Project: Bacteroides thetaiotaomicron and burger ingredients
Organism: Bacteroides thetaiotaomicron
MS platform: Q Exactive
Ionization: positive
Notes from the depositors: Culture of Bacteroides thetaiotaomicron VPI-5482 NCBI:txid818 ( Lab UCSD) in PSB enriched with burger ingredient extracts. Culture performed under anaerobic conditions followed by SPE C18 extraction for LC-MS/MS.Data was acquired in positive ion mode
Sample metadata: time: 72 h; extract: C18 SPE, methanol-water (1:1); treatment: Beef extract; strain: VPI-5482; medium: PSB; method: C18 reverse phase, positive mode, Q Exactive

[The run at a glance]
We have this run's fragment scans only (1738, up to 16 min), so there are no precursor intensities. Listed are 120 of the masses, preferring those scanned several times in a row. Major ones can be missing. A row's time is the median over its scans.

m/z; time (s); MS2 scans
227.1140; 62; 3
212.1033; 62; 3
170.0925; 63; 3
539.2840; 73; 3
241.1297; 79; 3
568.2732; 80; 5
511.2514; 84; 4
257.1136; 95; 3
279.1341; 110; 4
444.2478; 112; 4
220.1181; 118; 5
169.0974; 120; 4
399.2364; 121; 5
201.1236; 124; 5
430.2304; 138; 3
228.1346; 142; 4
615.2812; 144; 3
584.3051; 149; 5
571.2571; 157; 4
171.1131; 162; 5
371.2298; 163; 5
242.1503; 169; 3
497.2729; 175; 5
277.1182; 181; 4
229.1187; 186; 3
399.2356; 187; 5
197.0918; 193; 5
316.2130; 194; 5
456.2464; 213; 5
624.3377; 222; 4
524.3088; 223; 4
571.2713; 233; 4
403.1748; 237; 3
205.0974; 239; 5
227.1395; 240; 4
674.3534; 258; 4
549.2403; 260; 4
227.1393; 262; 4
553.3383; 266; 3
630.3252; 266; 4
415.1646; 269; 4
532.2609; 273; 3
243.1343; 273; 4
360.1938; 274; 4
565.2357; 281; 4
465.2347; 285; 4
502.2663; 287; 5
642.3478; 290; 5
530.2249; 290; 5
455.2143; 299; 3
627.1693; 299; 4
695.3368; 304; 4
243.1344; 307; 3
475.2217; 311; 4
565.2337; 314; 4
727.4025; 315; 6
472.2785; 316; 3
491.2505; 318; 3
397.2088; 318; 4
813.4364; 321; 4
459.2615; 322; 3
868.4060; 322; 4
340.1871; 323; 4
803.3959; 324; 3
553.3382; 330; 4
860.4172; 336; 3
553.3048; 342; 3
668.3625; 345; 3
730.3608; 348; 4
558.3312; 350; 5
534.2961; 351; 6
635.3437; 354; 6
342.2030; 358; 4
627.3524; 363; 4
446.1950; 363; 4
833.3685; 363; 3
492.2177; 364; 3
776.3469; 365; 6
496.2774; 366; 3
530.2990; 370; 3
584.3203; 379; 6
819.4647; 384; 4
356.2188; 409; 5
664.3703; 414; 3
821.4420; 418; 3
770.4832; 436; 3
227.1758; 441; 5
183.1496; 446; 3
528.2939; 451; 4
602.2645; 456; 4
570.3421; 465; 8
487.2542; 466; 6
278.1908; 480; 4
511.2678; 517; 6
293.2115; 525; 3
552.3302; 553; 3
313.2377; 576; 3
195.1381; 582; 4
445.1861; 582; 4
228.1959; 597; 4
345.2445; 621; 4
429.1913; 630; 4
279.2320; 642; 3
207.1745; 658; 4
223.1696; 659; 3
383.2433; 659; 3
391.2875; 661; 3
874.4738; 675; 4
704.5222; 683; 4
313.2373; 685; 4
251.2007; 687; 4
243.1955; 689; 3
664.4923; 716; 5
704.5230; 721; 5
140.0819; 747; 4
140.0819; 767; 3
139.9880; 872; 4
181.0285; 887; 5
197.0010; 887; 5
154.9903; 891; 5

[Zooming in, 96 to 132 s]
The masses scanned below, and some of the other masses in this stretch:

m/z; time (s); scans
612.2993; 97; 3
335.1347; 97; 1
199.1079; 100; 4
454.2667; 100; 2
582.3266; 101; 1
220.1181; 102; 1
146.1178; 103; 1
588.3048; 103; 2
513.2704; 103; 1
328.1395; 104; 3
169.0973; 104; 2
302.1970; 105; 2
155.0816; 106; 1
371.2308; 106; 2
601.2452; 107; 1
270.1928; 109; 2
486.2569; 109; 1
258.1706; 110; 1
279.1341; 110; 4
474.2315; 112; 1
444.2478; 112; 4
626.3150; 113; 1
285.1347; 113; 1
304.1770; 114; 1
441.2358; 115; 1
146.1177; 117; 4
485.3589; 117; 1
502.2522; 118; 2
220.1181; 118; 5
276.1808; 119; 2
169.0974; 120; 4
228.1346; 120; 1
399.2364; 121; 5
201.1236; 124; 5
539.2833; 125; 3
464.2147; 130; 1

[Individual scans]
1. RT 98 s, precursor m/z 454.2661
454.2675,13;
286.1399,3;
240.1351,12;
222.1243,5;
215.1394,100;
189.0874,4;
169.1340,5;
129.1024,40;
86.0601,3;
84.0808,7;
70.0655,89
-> The ion is C21H36N5O6+. Class: Polypeptides.
Fragment ions:
  m/z 70.0655 C4H8N+
  m/z 84.0808 C5H10N+
  m/z 129.1024 C6H13N2O+
  m/z 169.1340 C9H17N2O+
  m/z 189.0874 C7H13N2O4+
  m/z 215.1394 C10H19N2O3+
  m/z 222.1243 C11H16N3O2+
  m/z 240.1351 C11H18N3O3+
  m/z 454.2675 precursor

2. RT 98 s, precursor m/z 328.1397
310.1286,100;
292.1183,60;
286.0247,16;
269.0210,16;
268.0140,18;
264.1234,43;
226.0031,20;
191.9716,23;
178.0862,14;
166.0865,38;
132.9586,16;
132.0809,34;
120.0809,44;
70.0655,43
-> Likely formula C15H21NO7 ([M+H]+, ion C15H22NO7+).
Fragment ions:
  m/z 70.0655 C4H8N+
  m/z 120.0809 C8H10N+
  m/z 132.0809 C9H10N+
  m/z 166.0865 C9H12NO2+
  m/z 178.0862 C10H12NO2+
  m/z 264.1234 C14H18NO4+
  m/z 292.1183 C15H18NO5+
  m/z 310.1286 C15H20NO6+

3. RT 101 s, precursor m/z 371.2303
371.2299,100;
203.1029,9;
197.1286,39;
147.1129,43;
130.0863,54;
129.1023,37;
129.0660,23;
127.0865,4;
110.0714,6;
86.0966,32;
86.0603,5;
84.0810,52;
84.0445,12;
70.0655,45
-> Level 3: related to the [M+H]+ ion of PyroGlu-Pro-Lys, NCCCCC(NC(=O)C1CCCN1C(=O)C1CCC(=O)N1)C(=O)O, with +CH4 (+16.0313 Da). Ion C17H31N4O5+, neutral C17H30N4O5. Treat the relationship as a lead only.
Fragment ions:
  m/z 70.0655 C4H8N+
  m/z 84.0445 C4H6NO+
  m/z 84.0810 C5H10N+
  m/z 86.0966 C5H12N+
  m/z 129.1023 C6H13N2O+
  m/z 130.0863 C6H12NO2+
  m/z 147.1129 C6H15N2O2+
  m/z 197.1286 C10H17N2O2+
  m/z 371.2299 precursor

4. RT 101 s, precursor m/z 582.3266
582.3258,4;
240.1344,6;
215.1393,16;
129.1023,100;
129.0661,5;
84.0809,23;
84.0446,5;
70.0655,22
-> The ion is C26H44N7O8+. Class: Polypeptides.
Fragment ions:
  m/z 70.0655 C4H8N+
  m/z 84.0446 C4H6NO+
  m/z 84.0809 C5H10N+
  m/z 129.0661 C5H9N2O2+
  m/z 129.1023 C6H13N2O+
  m/z 215.1393 C10H19N2O3+
  m/z 240.1344 C11H18N3O3+
  m/z 582.3258 precursor

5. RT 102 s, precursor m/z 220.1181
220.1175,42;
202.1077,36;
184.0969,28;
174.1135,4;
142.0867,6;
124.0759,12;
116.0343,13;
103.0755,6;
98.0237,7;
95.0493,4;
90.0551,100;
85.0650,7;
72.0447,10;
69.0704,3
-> Putatively pantothenic acid (C9H17NO5, [M+H]+): C(C)(C)(CO)C(O)C(=O)NCCC(=O)O.
Fragment ions:
  m/z 69.0704 C5H9+
  m/z 72.0447 C3H6NO+
  m/z 85.0650 C5H9O+
  m/z 90.0551 C3H8NO2+
  m/z 95.0493 C6H7O+
  m/z 98.0237 C4H4NO2+
  m/z 103.0755 C5H11O2+
  m/z 116.0343 C4H6NO3+
  m/z 124.0759 C7H10NO+
  m/z 142.0867 C7H12NO2+
  m/z 174.1135 C8H16NO3+
  m/z 184.0969 C9H14NO3+
  m/z 202.1077 C9H16NO4+
  m/z 220.1175 precursor

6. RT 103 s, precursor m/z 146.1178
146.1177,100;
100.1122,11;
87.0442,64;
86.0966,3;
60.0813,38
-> The ion is C7H16NO2+.
Fragment ions:
  m/z 60.0813 C3H10N+
  m/z 87.0442 C4H7O2+
  m/z 100.1122 C6H14N+
  m/z 146.1177 precursor

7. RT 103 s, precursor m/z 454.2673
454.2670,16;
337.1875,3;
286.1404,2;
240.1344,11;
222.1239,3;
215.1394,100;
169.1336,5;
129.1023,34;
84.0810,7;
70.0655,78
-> The ion is C21H36N5O6+. Class: Polypeptides.
Fragment ions:
  m/z 70.0655 C4H8N+
  m/z 84.0810 C5H10N+
  m/z 129.1023 C6H13N2O+
  m/z 169.1336 C9H17N2O+
  m/z 215.1394 C10H19N2O3+
  m/z 240.1344 C11H18N3O3+
  m/z 454.2670 precursor

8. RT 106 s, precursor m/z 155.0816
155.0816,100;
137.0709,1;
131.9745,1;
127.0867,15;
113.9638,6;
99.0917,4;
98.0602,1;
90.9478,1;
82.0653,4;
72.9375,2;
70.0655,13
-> The ion is C7H11N2O2+. May be an in-source fragment.
Fragment ions:
  m/z 70.0655 C4H8N+
  m/z 82.0653 C5H8N+
  m/z 98.0602 C5H8NO+
  m/z 99.0917 C5H11N2+
  m/z 127.0867 C6H11N2O+
  m/z 137.0709 C7H9N2O+
  m/z 155.0816 precursor

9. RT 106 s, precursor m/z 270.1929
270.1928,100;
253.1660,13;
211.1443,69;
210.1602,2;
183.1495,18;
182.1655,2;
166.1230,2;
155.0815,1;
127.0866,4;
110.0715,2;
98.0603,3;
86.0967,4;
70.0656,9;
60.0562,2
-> Likely formula C12H23N5O2 ([M+H]+, ion C12H24N5O2+). Class: Carboxylic acids and derivatives.
Fragment ions:
  m/z 70.0656 C4H8N+
  m/z 86.0967 C5H12N+
  m/z 98.0603 C5H8NO+
  m/z 127.0866 C6H11N2O+
  m/z 183.1495 C10H19N2O+
  m/z 211.1443 C11H19N2O2+
  m/z 253.1660 C12H21N4O2+
  m/z 270.1928 precursor
Possible structures for C12H23N5O2 [M+H]+ (probability):
  cyclo(L-Leu-Arg), CC(C)CC1NC(=O)C(CCCNC(=N)N)NC1=O (0.44)
  CCC(C)C1NC(=O)C(CCCNC(=N)N)NC1=O (in silico) (0.07)
  not listed (0.49)

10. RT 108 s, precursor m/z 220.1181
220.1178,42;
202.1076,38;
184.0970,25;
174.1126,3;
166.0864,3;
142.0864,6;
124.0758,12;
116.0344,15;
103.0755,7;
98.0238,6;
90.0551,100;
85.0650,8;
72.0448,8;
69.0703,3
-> [M+H]+, C9H17NO5, C(CNC(=O)C(O)C(C)(C)CO)C(=O)O, pantothenic acid [level 2] No standard was run, so an isomer is possible.
Fragment ions:
  m/z 69.0703 C5H9+
  m/z 72.0448 C3H6NO+
  m/z 85.0650 C5H9O+
  m/z 90.0551 C3H8NO2+
  m/z 98.0238 C4H4NO2+
  m/z 103.0755 C5H11O2+
  m/z 116.0344 C4H6NO3+
  m/z 124.0758 C7H10NO+
  m/z 142.0864 C7H12NO2+
  m/z 166.0864 C9H12NO2+
  m/z 174.1126 C8H16NO3+
  m/z 184.0970 C9H14NO3+
  m/z 202.1076 C9H16NO4+
  m/z 220.1178 precursor

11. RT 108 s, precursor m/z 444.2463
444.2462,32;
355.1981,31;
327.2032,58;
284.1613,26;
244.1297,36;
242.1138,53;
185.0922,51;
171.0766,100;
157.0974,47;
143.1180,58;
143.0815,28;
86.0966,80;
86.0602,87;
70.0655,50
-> Likely formula C19H33N5O7 ([M+H]+, ion C19H34N5O7+).
Fragment ions:
  m/z 70.0655 C4H8N+
  m/z 86.0602 C4H8NO+
  m/z 86.0966 C5H12N+
  m/z 143.0815 C6H11N2O2+
  m/z 143.1180 C7H15N2O+
  m/z 157.0974 C7H13N2O2+
  m/z 171.0766 C7H11N2O3+
  m/z 185.0922 C8H13N2O3+
  m/z 242.1138 C10H16N3O4+
  m/z 244.1297 C10H18N3O4+
  m/z 284.1613 C13H22N3O4+
  m/z 327.2032 C15H27N4O4+
  m/z 355.1981 C16H27N4O5+
  m/z 444.2462 precursor

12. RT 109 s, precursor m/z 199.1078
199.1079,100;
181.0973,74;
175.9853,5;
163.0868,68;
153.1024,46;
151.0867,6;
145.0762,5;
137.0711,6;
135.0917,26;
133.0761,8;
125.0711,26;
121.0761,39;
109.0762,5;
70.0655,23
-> Likely formula C9H14N2O3 ([M+H]+, ion C9H15N2O3+). Class: Diazines.
Fragment ions:
  m/z 70.0655 C4H8N+
  m/z 109.0762 C6H9N2+
  m/z 121.0761 C7H9N2+
  m/z 125.0711 C6H9N2O+
  m/z 133.0761 C8H9N2+
  m/z 135.0917 C8H11N2+
  m/z 137.0711 C7H9N2O+
  m/z 145.0762 C9H9N2+
  m/z 151.0867 C8H11N2O+
  m/z 153.1024 C8H13N2O+
  m/z 163.0868 C9H11N2O+
  m/z 181.0973 C9H13N2O2+
  m/z 199.1079 precursor
Possible structures for C9H14N2O3 [M+H]+ (probability):
  2-Methyl-3-(2',3',4'-trihydroxybutyl)pyrazine, Cc1nccnc1CC(O)C(O)CO (0.26)
  4-(6-methylpyrazin-2-yl)butane-1,2,3-triol, Cc1cncc(CC(O)C(O)CO)n1 (0.22)
  not listed (0.52)

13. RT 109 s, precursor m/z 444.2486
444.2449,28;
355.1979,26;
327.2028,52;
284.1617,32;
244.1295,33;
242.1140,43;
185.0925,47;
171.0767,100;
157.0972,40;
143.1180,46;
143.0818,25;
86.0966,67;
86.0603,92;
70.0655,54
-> Likely formula C19H33N5O7 ([M+H]+, ion C19H34N5O7+).
Fragment ions:
  m/z 70.0655 C4H8N+
  m/z 86.0603 C4H8NO+
  m/z 86.0966 C5H12N+
  m/z 143.0818 C6H11N2O2+
  m/z 143.1180 C7H15N2O+
  m/z 157.0972 C7H13N2O2+
  m/z 171.0767 C7H11N2O3+
  m/z 185.0925 C8H13N2O3+
  m/z 242.1140 C10H16N3O4+
  m/z 244.1295 C10H18N3O4+
  m/z 284.1617 C13H22N3O4+
  m/z 327.2028 C15H27N4O4+
  m/z 355.1979 C16H27N4O5+
  m/z 444.2449 precursor

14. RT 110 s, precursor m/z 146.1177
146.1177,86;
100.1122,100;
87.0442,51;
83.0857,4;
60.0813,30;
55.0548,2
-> The ion is C7H16NO2+. Class: Carboxylic acids and derivatives.
Fragment ions:
  m/z 60.0813 C3H10N+
  m/z 87.0442 C4H7O2+
  m/z 100.1122 C6H14N+
  m/z 146.1177 precursor

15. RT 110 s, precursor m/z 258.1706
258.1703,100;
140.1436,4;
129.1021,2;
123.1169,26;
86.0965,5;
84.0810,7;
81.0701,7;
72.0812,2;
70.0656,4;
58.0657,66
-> Likely formula C13H23NO4 ([M+H]+, ion C13H24NO4+).
Fragment ions:
  m/z 58.0657 C3H8N+
  m/z 70.0656 C4H8N+
  m/z 81.0701 C6H9+
  m/z 84.0810 C5H10N+
  m/z 86.0965 C5H12N+
  m/z 123.1169 C9H15+
  m/z 140.1436 C9H18N+
  m/z 258.1703 precursor
Possible structures for C13H23NO4 [M+H]+ (probability):
  4-oxo-4-(2,2,6,6-tetramethylpiperidin-4-yl)oxybutanoic acid, CC1(C)CC(OC(=O)CCC(=O)O)CC(C)(C)N1 (0.39)
  COC(=O)CC(=O)OC1CC(C)(C)NC(C)(C)C1 (0.07)
  not listed (0.54)

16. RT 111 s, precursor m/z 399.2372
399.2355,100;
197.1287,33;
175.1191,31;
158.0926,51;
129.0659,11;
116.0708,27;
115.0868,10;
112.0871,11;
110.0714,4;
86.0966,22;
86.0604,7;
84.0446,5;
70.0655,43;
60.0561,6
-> Pyroglutamylisoleucylarginine, C17H30N6O5, [M+H]+, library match (level 2). SMILES CCC(C)C(NC(=O)C1CCC(=O)N1)C(=O)NC(CCCN=C(N)N)C(=O)O Stereochemistry is not determined.
Fragment ions:
  m/z 70.0655 C4H8N+
  m/z 84.0446 C4H6NO+
  m/z 86.0966 C5H12N+
  m/z 110.0714 C5H8N3+
  m/z 112.0871 C5H10N3+
  m/z 115.0868 C5H11N2O+
  m/z 116.0708 C5H10NO2+
  m/z 129.0659 C5H9N2O2+
  m/z 158.0926 C6H12N3O2+
  m/z 175.1191 C6H15N4O2+
  m/z 197.1287 C10H17N2O2+
  m/z 399.2355 precursor

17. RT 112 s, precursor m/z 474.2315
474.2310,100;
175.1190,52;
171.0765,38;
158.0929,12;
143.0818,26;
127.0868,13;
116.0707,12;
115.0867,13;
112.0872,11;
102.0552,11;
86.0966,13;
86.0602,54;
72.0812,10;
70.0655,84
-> Likely formula C18H31N7O8 ([M+H]+, ion C18H32N7O8+). Class: Polypeptides.
Fragment ions:
  m/z 70.0655 C4H8N+
  m/z 72.0812 C4H10N+
  m/z 86.0602 C4H8NO+
  m/z 86.0966 C5H12N+
  m/z 102.0552 C4H8NO2+
  m/z 112.0872 C5H10N3+
  m/z 115.0867 C5H11N2O+
  m/z 116.0707 C5H10NO2+
  m/z 127.0868 C6H11N2O+
  m/z 143.0818 C6H11N2O2+
  m/z 158.0929 C6H12N3O2+
  m/z 171.0765 C7H11N2O3+
  m/z 175.1190 C6H15N4O2+
  m/z 474.2310 precursor

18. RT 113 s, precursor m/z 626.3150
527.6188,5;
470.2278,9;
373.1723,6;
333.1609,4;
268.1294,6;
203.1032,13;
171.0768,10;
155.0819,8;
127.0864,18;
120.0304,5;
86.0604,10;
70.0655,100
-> Likely formula C27H43N7O10 ([M+H]+, ion C27H44N7O10+). Class: Polypeptides.
Fragment ions:
  m/z 70.0655 C4H8N+
  m/z 86.0604 C4H8NO+
  m/z 127.0864 C6H11N2O+
  m/z 155.0819 C7H11N2O2+
  m/z 171.0768 C7H11N2O3+
  m/z 203.1032 C8H15N2O4+
  m/z 268.1294 C12H18N3O4+
  m/z 373.1723 C15H25N4O7+
  m/z 470.2278 C25H32N3O6+

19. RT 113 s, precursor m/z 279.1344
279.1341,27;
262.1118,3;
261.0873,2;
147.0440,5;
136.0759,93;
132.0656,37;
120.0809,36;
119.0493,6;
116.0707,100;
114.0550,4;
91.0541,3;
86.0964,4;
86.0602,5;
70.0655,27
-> [M+H]+ of tyrosyl-proline (C14H18N2O4); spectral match. NC(Cc1ccc(O)cc1)C(=O)N1CCCC1C(=O)O.
Fragment ions:
  m/z 70.0655 C4H8N+ pyrrolinium (proline/pyrrolidine immonium)
  m/z 86.0964 C5H12N+
  m/z 91.0541 C7H7+ benzyl/tropylium
  m/z 114.0550 C5H8NO2+
  m/z 116.0707 C5H10NO2+
  m/z 119.0493 C8H7O+
  m/z 120.0809 C8H10N+ phenylalanine immonium
  m/z 132.0656 C5H10NO3+
  m/z 136.0759 C8H10NO+ tyrosine immonium
  m/z 147.0440 C9H7O2+
  m/z 279.1341 precursor

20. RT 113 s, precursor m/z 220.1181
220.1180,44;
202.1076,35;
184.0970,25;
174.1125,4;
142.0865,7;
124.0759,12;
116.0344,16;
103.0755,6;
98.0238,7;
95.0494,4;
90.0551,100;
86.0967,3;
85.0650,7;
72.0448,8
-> C9H17NO5, seen as [M+H]+. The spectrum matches pantothenic acid, CC(C)(CO)C(O)C(=O)NCCC(=O)O (MSI level 2). Stereochemistry is not determined.
Fragment ions:
  m/z 72.0448 C3H6NO+
  m/z 85.0650 C5H9O+
  m/z 86.0967 C5H12N+
  m/z 90.0551 C3H8NO2+
  m/z 95.0494 C6H7O+
  m/z 98.0238 C4H4NO2+
  m/z 103.0755 C5H11O2+
  m/z 116.0344 C4H6NO3+
  m/z 124.0759 C7H10NO+
  m/z 142.0865 C7H12NO2+
  m/z 174.1125 C8H16NO3+
  m/z 184.0970 C9H14NO3+
  m/z 202.1076 C9H16NO4+
  m/z 220.1180 precursor

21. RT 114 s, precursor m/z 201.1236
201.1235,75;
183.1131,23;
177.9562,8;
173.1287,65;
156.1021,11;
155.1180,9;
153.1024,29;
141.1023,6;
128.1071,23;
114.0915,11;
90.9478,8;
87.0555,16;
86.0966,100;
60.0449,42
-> The ion is C9H17N2O3+. Class: Carboxylic acids and derivatives.
Fragment ions:
  m/z 60.0449 C2H6NO+
  m/z 86.0966 C5H12N+
  m/z 87.0555 C3H7N2O+
  m/z 114.0915 C6H12NO+
  m/z 128.1071 C7H14NO+
  m/z 141.1023 C7H13N2O+
  m/z 153.1024 C8H13N2O+
  m/z 155.1180 C8H15N2O+
  m/z 156.1021 C8H14NO2+
  m/z 173.1287 C8H17N2O2+
  m/z 183.1131 C9H15N2O2+
  m/z 201.1235 precursor

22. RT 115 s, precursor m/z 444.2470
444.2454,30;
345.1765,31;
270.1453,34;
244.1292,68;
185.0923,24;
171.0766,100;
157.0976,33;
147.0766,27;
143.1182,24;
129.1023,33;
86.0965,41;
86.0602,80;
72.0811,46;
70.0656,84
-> Likely formula C19H33N5O7 ([M+H]+, ion C19H34N5O7+).
Fragment ions:
  m/z 70.0656 C4H8N+
  m/z 72.0811 C4H10N+
  m/z 86.0602 C4H8NO+
  m/z 86.0965 C5H12N+
  m/z 129.1023 C6H13N2O+
  m/z 143.1182 C7H15N2O+
  m/z 147.0766 C5H11N2O3+
  m/z 157.0976 C7H13N2O2+
  m/z 171.0766 C7H11N2O3+
  m/z 185.0923 C8H13N2O3+
  m/z 244.1292 C10H18N3O4+
  m/z 270.1453 C12H20N3O4+
  m/z 345.1765 C14H25N4O6+
  m/z 444.2454 precursor

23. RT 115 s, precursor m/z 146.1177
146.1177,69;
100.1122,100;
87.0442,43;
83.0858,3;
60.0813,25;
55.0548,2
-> The ion is C7H16NO2+. Class: Carboxylic acids and derivatives.
Fragment ions:
  m/z 60.0813 C3H10N+
  m/z 87.0442 C4H7O2+
  m/z 100.1122 C6H14N+
  m/z 146.1177 precursor

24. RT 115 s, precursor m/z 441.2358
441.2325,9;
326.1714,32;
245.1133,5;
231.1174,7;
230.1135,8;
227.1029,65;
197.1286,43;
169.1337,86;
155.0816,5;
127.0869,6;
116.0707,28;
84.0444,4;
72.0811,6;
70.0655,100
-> Likely formula C20H32N4O7 ([M+H]+, ion C20H33N4O7+). Class: Polypeptides.
Fragment ions:
  m/z 70.0655 C4H8N+
  m/z 72.0811 C4H10N+
  m/z 84.0444 C4H6NO+
  m/z 116.0707 C5H10NO2+
  m/z 127.0869 C6H11N2O+
  m/z 155.0816 C7H11N2O2+
  m/z 169.1337 C9H17N2O+
  m/z 197.1286 C10H17N2O2+
  m/z 227.1029 C10H15N2O4+
  m/z 230.1135 C9H16N3O4+
  m/z 231.1174 C18H15+
  m/z 245.1133 C10H17N2O5+
  m/z 326.1714 C15H24N3O5+
  m/z 441.2325 precursor
Possible structures for C20H32N4O7 [M+H]+ (probability):
  CC(C)C(NC(=O)C1CCCN1)C(=O)NC(CCC(=O)O)C(=O)N1CCCC1C(=O)O (in silico) (0.22)
  not listed (0.78)

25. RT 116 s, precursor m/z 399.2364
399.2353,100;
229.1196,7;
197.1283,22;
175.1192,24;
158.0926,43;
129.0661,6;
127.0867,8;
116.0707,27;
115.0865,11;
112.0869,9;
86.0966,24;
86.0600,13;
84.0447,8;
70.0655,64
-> [M+H]+ of C17H30N6O5. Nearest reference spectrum Pyroglutamylisoleucylarginine, CCC(C)C(NC(=O)C1CCC(=O)N1)C(=O)NC(CCCN=C(N)N)C(=O)O; the fit is partial, so an isomer is as likely. Belongs to Organic Polymers / Polypeptides.
Fragment ions:
  m/z 70.0655 C4H8N+
  m/z 84.0447 C4H6NO+
  m/z 86.0966 C5H12N+
  m/z 112.0869 C5H10N3+
  m/z 115.0865 C5H11N2O+
  m/z 116.0707 C5H10NO2+
  m/z 129.0661 C5H9N2O2+
  m/z 158.0926 C6H12N3O2+
  m/z 175.1192 C6H15N4O2+
  m/z 197.1283 C10H17N2O2+
  m/z 399.2353 precursor

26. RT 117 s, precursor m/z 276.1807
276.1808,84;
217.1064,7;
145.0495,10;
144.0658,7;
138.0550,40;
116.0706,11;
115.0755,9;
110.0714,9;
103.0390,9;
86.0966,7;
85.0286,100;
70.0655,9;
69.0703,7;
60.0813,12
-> Fragments are those of a acylcarnitine. Mass fits CAR 6:0;O, C13H25NO5, as [M+H]+. The places of the oxygens and of any double bond are not determined.
Fragment ions:
  m/z 60.0813 C3H10N+
  m/z 69.0703 C5H9+
  m/z 70.0655 C4H8N+
  m/z 85.0286 C4H5O2+
  m/z 86.0966 C5H12N+
  m/z 103.0390 C4H7O3+
  m/z 115.0755 C6H11O2+
  m/z 116.0706 C5H10NO2+
  m/z 138.0550 C7H8NO2+
  m/z 144.0658 C6H10NO3+
  m/z 145.0495 C6H9O4+
  m/z 217.1064 C10H17O5+
  m/z 276.1808 precursor

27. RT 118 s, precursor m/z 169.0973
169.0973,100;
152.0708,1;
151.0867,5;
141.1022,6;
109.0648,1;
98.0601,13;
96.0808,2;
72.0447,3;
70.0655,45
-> The ion is C8H13N2O2+. May be an in-source fragment.
Fragment ions:
  m/z 70.0655 C4H8N+
  m/z 72.0447 C3H6NO+
  m/z 98.0601 C5H8NO+
  m/z 141.1022 C7H13N2O+
  m/z 151.0867 C8H11N2O+
  m/z 169.0973 precursor

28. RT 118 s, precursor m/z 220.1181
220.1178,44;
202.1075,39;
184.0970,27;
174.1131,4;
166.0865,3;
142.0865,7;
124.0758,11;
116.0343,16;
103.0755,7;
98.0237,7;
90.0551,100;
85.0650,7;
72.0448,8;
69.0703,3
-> C9H17NO5, seen as [M+H]+. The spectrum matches pantothenic acid, CC(C)(CO)C(O)C(=O)NCCC(=O)O (MSI level 2).
Fragment ions:
  m/z 69.0703 C5H9+
  m/z 72.0448 C3H6NO+
  m/z 85.0650 C5H9O+
  m/z 90.0551 C3H8NO2+
  m/z 98.0237 C4H4NO2+
  m/z 103.0755 C5H11O2+
  m/z 116.0343 C4H6NO3+
  m/z 124.0758 C7H10NO+
  m/z 142.0865 C7H12NO2+
  m/z 166.0865 C9H12NO2+
  m/z 174.1131 C8H16NO3+
  m/z 184.0970 C9H14NO3+
  m/z 202.1075 C9H16NO4+
  m/z 220.1178 precursor

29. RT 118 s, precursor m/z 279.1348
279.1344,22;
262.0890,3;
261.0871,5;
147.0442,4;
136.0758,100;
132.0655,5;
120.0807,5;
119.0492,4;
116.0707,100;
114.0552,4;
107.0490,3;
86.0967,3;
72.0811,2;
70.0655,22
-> Neutral formula C14H18N2O4 ([M+H]+); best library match tyrosyl-proline, SMILES NC(Cc1ccc(O)cc1)C(=O)N1CCCC1C(=O)O.
Fragment ions:
  m/z 70.0655 C4H8N+ pyrrolinium (proline/pyrrolidine immonium)
  m/z 114.0552 C5H8NO2+
  m/z 116.0707 C5H10NO2+
  m/z 119.0492 C8H7O+
  m/z 136.0758 C8H10NO+ tyrosine immonium
  m/z 147.0442 C9H7O2+
  m/z 279.1344 precursor

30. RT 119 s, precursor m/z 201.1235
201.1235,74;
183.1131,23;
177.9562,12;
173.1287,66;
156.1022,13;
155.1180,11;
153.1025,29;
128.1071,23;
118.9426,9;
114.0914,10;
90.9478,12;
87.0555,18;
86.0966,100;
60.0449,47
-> Likely formula C9H16N2O3 ([M+H]+, ion C9H17N2O3+).
Fragment ions:
  m/z 60.0449 C2H6NO+
  m/z 86.0966 C5H12N+
  m/z 87.0555 C3H7N2O+
  m/z 114.0914 C6H12NO+
  m/z 128.1071 C7H14NO+
  m/z 153.1025 C8H13N2O+
  m/z 155.1180 C8H15N2O+
  m/z 156.1022 C8H14NO2+
  m/z 173.1287 C8H17N2O2+
  m/z 183.1131 C9H15N2O2+
  m/z 201.1235 precursor

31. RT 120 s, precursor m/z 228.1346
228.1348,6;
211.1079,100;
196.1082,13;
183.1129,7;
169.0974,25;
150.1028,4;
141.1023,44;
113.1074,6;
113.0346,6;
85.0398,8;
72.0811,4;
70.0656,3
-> Likely formula C10H17N3O3 ([M+H]+, ion C10H18N3O3+).
Fragment ions:
  m/z 72.0811 C4H10N+
  m/z 85.0398 C3H5N2O+
  m/z 113.0346 C4H5N2O2+
  m/z 113.1074 C6H13N2+
  m/z 141.1023 C7H13N2O+
  m/z 169.0974 C8H13N2O2+
  m/z 183.1129 C9H15N2O2+
  m/z 196.1082 C9H14N3O2+
  m/z 211.1079 C10H15N2O3+
  m/z 228.1348 precursor
Possible structures for C10H17N3O3 [M+H]+ (probability):
  Cordycedipeptide A, CCC(C)C1NC(=O)C(CC(N)=O)NC1=O (0.39)
  CC(C)CC1NC(=O)C(CC(N)=O)NC1=O (0.20)
  not listed (0.41)

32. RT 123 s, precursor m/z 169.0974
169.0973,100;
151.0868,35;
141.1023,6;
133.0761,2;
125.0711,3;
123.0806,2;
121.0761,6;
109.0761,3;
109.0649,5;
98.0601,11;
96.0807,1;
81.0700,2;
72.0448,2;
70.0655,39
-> The ion is C8H13N2O2+. May be an in-source fragment.
Fragment ions:
  m/z 70.0655 C4H8N+
  m/z 72.0448 C3H6NO+
  m/z 81.0700 C6H9+
  m/z 98.0601 C5H8NO+
  m/z 109.0649 C7H9O+
  m/z 109.0761 C6H9N2+
  m/z 121.0761 C7H9N2+
  m/z 125.0711 C6H9N2O+
  m/z 133.0761 C8H9N2+
  m/z 141.1023 C7H13N2O+
  m/z 151.0868 C8H11N2O+
  m/z 169.0973 precursor

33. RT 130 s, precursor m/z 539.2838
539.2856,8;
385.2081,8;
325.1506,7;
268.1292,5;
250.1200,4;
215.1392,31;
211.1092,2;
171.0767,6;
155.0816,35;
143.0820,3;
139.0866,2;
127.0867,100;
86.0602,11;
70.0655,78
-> Likely formula C24H38N6O8 ([M+H]+, ion C24H39N6O8+).
Fragment ions:
  m/z 70.0655 C4H8N+
  m/z 86.0602 C4H8NO+
  m/z 127.0867 C6H11N2O+
  m/z 155.0816 C7H11N2O2+
  m/z 171.0767 C7H11N2O3+
  m/z 215.1392 C10H19N2O3+
  m/z 268.1292 C12H18N3O4+
  m/z 325.1506 C14H21N4O5+
  m/z 385.2081 C17H29N4O6+
  m/z 539.2856 precursor
Possible structures for C24H38N6O8 [M+H]+ (probability):
  CC(C)C(NC(=O)C1CCCN1C(=O)CNC(=O)C1CC(O)CN1C(=O)C1CCCN1C(=O)CN)C(=O)O (in silico) (0.15)
  not listed (0.85)

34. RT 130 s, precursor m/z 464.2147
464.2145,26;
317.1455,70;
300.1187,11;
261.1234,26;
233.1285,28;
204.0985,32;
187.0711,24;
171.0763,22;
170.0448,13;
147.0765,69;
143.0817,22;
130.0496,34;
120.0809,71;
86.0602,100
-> Likely formula C21H29N5O7 ([M+H]+, ion C21H30N5O7+).
Fragment ions:
  m/z 86.0602 C4H8NO+
  m/z 120.0809 C8H10N+
  m/z 130.0496 C5H8NO3+
  m/z 143.0817 C6H11N2O2+
  m/z 147.0765 C5H11N2O3+
  m/z 170.0448 C7H8NO4+
  m/z 171.0763 C7H11N2O3+
  m/z 187.0711 C7H11N2O4+
  m/z 204.0985 C7H14N3O4+
  m/z 233.1285 C13H17N2O2+
  m/z 261.1234 C14H17N2O3+
  m/z 300.1187 C12H18N3O6+
  m/z 317.1455 C12H21N4O6+
  m/z 464.2145 precursor
Possible structures for C21H29N5O7 [M+H]+ (probability):
  NC(=O)CCC(NC(=O)CNC(=O)C1CC(O)CN1C(=O)C(N)Cc1ccccc1)C(=O)O (in silico) (0.17)
  not listed (0.83)

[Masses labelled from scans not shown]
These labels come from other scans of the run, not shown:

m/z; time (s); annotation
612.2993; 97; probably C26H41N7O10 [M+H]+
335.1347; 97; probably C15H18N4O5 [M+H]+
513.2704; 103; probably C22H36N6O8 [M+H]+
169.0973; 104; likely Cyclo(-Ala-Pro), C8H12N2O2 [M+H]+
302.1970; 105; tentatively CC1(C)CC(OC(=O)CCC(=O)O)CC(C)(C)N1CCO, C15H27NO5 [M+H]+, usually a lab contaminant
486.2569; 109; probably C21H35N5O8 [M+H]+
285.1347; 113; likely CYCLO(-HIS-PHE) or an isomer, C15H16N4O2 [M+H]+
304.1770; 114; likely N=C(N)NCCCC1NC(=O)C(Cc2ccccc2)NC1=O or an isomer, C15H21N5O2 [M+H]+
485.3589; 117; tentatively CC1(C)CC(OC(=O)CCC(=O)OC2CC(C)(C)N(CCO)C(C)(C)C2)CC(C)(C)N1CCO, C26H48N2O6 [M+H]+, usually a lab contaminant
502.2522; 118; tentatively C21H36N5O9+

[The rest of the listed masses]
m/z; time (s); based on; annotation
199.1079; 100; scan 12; probably C9H14N2O3 [M+H]+
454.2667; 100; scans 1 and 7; C21H36N5O6+
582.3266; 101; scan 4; C26H44N7O8+
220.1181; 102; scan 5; putatively pantothenic acid, C9H17NO5 [M+H]+
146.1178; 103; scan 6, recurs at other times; C7H16NO2+ (perhaps background, or a peak's tail)
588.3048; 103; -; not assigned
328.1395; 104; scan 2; probably C15H21NO7 [M+H]+
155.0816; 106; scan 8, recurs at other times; C7H11N2O2+ (perhaps background, or a peak's tail)
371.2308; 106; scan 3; probably C17H30N4O5 [M+H]+
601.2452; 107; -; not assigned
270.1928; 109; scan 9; probably C12H23N5O2 [M+H]+
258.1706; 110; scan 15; probably C13H23NO4 [M+H]+
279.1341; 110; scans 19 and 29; putatively tyrosyl-proline, C14H18N2O4 [M+H]+
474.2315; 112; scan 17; probably C18H31N7O8 [M+H]+
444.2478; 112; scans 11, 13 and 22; probably C19H33N5O7 [M+H]+
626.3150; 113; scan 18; probably C27H43N7O10 [M+H]+
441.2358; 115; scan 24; probably C20H32N4O7 [M+H]+
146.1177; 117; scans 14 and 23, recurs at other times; C7H16NO2+ (perhaps background, or a peak's tail)
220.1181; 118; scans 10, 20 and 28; putatively pantothenic acid, C9H17NO5 [M+H]+
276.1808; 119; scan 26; CAR 6:0;O, C13H25NO5 [M+H]+
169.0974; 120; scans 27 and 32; C8H13N2O2+
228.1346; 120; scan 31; probably C10H17N3O3 [M+H]+
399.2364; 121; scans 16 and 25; putatively Pyroglutamylisoleucylarginine or an isomer, C17H30N6O5 [M+H]+
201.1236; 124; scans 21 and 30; probably C9H16N2O3 [M+H]+
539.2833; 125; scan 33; probably C24H38N6O8 [M+H]+
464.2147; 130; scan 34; probably C21H29N5O7 [M+H]+